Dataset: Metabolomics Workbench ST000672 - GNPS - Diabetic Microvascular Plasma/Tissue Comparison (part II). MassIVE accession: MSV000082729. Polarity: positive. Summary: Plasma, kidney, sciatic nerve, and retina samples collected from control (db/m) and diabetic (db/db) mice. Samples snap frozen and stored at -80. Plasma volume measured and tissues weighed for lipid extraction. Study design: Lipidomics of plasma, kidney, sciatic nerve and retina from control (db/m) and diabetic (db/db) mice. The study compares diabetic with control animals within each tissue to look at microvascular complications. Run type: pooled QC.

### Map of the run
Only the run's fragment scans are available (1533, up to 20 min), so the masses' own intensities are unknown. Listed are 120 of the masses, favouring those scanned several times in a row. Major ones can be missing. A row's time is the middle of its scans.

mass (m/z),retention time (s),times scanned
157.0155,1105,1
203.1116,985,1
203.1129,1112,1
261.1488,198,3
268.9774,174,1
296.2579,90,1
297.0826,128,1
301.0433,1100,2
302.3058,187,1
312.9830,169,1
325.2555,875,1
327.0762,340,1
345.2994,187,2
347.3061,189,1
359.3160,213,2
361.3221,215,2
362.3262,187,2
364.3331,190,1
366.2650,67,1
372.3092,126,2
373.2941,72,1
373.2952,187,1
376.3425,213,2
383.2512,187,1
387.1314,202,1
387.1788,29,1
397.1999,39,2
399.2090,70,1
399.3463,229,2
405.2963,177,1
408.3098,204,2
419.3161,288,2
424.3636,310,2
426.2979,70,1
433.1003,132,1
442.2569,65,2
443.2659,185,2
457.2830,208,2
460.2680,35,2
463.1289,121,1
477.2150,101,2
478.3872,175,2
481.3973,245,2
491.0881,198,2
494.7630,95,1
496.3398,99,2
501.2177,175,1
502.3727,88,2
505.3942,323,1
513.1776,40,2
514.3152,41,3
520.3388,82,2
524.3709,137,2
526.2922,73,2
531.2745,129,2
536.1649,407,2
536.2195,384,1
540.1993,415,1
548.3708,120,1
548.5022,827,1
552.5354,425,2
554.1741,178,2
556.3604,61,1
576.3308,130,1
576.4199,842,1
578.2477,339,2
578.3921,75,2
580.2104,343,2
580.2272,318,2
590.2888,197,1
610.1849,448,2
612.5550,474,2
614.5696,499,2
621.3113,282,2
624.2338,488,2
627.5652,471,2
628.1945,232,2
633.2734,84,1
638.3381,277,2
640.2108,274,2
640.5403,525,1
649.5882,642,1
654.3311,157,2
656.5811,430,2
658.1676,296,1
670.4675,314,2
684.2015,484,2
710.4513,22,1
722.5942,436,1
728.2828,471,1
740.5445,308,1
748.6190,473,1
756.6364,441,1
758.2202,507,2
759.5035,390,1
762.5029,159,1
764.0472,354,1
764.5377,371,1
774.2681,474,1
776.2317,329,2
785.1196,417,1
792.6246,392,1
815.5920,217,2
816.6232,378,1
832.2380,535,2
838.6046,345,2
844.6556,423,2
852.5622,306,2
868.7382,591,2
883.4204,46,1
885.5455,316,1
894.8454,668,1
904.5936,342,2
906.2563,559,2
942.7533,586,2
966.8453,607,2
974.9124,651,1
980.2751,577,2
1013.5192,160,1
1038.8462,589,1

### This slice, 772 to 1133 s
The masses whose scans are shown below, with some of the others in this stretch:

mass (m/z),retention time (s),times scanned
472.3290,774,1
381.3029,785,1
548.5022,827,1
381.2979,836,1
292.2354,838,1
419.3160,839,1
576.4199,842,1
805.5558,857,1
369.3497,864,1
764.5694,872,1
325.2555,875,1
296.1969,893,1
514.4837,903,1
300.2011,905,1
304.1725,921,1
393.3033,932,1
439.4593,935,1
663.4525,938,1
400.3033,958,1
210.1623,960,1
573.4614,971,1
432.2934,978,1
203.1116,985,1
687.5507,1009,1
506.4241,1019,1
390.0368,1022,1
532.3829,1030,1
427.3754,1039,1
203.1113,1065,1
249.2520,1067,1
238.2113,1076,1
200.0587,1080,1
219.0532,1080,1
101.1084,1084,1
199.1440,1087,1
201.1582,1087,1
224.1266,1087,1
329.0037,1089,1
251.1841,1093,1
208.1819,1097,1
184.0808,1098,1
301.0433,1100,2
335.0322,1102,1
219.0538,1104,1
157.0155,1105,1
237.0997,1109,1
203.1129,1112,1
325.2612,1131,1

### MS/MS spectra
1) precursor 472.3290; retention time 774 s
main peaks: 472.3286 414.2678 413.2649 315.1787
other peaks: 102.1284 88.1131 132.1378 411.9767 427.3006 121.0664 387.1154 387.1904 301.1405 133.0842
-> Small ions: 132.1378 C7H18NO+, 102.1284 C6H16N+, 88.1131 C5H14N+.

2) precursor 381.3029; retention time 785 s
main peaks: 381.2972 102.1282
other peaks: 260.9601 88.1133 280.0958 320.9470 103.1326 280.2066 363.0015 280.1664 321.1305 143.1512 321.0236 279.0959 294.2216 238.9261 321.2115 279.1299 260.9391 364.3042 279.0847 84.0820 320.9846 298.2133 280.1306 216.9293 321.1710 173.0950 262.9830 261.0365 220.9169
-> Small ions: 102.1282 C6H16N+, 88.1133 C5H14N+, 84.0820 C5H10N+.

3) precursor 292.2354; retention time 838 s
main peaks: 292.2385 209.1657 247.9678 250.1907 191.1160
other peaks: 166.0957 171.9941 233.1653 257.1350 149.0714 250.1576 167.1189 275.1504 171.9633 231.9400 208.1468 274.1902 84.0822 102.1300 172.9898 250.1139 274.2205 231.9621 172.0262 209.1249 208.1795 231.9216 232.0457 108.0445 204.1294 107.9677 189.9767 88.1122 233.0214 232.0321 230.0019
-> Losses from the precursor: C3H6 to 250.1907. Small ions: 88.1122 C5H14N+.

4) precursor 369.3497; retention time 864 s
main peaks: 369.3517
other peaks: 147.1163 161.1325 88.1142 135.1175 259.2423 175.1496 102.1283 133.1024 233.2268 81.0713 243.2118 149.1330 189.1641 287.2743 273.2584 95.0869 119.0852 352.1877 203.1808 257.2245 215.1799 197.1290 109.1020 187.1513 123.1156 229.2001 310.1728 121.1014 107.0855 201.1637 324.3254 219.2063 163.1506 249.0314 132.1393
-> Ion formula probably C27H45+. (p = 0.80).
Annotated peaks: 107.0855 C8H11+ | 109.1020 C8H13+ | 119.0852 C9H11+ | 121.1014 C9H13+ | 133.1024 C10H13+ | 135.1175 C10H15+ | 147.1163 C11H15+ | 149.1330 C11H17+ | 161.1325 C12H17+ | 175.1496 C13H19+ (loss of C14H26) | 189.1641 C14H21+ (loss of C13H24) | 201.1637 C15H21+ (loss of C12H24) | 203.1808 C15H23+ (loss of C12H22) | 215.1799 C16H23+ (loss of C11H22) | 233.2268 C17H29+ (loss of C10H16) | 243.2118 C18H27+ (loss of C9H18) | 259.2423 C19H31+ (loss of C8H14) | 273.2584 C20H33+ (loss of C7H12) | 287.2743 C21H35+ (loss of C6H10) | 369.3517 C27H45+ precursor

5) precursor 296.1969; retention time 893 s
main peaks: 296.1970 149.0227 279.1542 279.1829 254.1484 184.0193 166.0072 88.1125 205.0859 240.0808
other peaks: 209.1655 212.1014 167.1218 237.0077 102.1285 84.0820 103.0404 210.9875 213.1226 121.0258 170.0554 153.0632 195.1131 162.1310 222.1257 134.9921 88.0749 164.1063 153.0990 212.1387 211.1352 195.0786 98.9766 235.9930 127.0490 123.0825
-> Small ions: 170.0554 C6H8N3O3+, 102.1285 C6H16N+, 88.1125 C5H14N+, 84.0820 C5H10N+.

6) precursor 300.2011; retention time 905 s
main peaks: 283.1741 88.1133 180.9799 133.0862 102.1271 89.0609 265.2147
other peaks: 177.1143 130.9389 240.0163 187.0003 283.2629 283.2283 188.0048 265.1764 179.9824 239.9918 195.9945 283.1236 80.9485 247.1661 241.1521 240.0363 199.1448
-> Losses from the precursor: NH3 to 283.1741. Small ions: 102.1271 C6H16N+, 89.0609 C4H9O2+, 88.1133 C5H14N+.

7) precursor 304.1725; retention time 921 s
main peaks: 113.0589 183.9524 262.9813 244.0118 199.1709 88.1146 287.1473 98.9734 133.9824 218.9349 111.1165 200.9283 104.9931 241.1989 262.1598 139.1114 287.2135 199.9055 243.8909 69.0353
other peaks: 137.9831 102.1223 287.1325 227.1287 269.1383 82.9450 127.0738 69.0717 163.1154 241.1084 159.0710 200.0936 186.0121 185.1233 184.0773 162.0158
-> Losses from the precursor: NH3 to 287.1473. Small ions: 111.1165 C8H15+.

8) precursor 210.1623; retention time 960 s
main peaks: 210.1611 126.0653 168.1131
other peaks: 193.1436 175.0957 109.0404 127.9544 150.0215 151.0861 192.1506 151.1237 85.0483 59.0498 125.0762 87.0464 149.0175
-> C11H20N3O+; most likely C11H19N3O as [M+H]+. No structure assigned.

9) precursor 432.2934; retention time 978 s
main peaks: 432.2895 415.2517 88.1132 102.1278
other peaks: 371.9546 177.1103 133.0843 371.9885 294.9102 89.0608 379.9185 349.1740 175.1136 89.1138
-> Small ions: 102.1278 C6H16N+, 89.0608 C4H9O2+, 88.1132 C5H14N+.

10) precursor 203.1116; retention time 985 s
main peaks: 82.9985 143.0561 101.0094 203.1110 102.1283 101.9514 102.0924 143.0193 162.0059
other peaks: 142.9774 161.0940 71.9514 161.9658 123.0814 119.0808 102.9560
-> Unassigned.

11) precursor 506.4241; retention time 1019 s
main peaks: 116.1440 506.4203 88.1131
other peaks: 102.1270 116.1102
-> Small ions: 116.1440 C7H18N+, 102.1270 C6H16N+, 88.1131 C5H14N+.

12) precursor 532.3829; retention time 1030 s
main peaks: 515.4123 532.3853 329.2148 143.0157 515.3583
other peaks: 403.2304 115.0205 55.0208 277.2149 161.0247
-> Ion formula probably C28H54NO8+. A better scan would help confirm this.

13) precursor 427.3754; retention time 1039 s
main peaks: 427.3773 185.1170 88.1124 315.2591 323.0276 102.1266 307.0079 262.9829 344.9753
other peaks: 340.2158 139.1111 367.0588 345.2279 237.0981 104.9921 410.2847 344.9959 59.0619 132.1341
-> Ion formula probably C26H51O4+. A better scan would help confirm this.

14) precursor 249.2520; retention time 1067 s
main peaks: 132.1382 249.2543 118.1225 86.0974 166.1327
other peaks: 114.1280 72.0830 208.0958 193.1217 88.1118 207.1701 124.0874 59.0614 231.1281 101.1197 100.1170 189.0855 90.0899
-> Small ions: 132.1382 C7H18NO+, 118.1225 C6H16NO+.

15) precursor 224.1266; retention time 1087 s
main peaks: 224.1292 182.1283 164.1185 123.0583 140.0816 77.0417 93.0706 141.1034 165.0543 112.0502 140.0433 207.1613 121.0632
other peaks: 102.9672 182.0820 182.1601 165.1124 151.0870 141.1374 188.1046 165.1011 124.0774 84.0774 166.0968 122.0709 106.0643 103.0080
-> Ion formula probably C12H18NO3+.

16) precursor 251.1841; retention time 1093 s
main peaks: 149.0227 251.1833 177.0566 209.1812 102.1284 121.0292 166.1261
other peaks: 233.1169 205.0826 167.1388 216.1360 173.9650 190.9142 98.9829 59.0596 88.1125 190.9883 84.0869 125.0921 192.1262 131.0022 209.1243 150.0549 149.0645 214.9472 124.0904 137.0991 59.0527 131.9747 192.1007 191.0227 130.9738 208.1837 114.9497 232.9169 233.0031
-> Small ions: 102.1284 C6H16N+, 88.1125 C5H14N+, 59.0596 C2H7N2+.

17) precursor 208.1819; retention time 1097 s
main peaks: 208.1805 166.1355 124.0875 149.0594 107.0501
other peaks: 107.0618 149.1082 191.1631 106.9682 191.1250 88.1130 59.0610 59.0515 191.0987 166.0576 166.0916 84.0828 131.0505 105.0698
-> Losses from the precursor: C3H6 to 166.1355, C3H9N to 149.1082. Small ions: 88.1130 C5H14N+, 59.0610 C2H7N2+.

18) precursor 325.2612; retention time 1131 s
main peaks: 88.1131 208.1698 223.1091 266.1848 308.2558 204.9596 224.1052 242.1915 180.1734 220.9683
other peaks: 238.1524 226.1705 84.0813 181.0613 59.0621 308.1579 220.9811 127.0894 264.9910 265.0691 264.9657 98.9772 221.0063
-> Small ions: 88.1131 C5H14N+, 84.0813 C5H10N+.

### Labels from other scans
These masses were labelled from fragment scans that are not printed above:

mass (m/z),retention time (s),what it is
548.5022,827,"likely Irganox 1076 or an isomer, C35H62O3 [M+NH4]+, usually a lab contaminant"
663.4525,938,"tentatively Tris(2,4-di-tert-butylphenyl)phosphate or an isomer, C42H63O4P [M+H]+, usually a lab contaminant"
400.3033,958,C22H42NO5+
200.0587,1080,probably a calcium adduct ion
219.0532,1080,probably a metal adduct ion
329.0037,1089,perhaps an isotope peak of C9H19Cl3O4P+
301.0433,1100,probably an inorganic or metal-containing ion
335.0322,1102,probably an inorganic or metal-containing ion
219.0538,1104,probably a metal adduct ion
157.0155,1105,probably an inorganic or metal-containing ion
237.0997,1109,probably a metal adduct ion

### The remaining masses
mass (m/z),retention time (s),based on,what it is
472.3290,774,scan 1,unknown
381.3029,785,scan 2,unknown
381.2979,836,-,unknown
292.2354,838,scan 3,unknown
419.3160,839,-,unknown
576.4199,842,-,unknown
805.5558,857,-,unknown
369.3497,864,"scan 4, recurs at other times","tentatively C27H45+ (perhaps background, or a peak's tail)"
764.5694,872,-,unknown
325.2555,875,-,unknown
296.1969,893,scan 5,unknown
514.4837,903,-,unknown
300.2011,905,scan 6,unknown
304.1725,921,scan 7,unknown
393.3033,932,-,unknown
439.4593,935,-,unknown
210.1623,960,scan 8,probably C11H19N3O [M+H]+
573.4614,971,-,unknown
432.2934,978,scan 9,unknown
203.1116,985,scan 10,unknown
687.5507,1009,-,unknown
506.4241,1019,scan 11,unknown
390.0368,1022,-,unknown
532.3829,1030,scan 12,tentatively C28H54NO8+
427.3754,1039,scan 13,tentatively C26H51O4+
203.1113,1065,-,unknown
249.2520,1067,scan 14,unknown
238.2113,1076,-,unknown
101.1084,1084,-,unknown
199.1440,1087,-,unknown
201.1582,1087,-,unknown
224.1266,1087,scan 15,tentatively C12H18NO3+
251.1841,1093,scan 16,unknown
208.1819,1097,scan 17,unknown
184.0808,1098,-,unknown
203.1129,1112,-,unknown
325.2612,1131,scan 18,unknown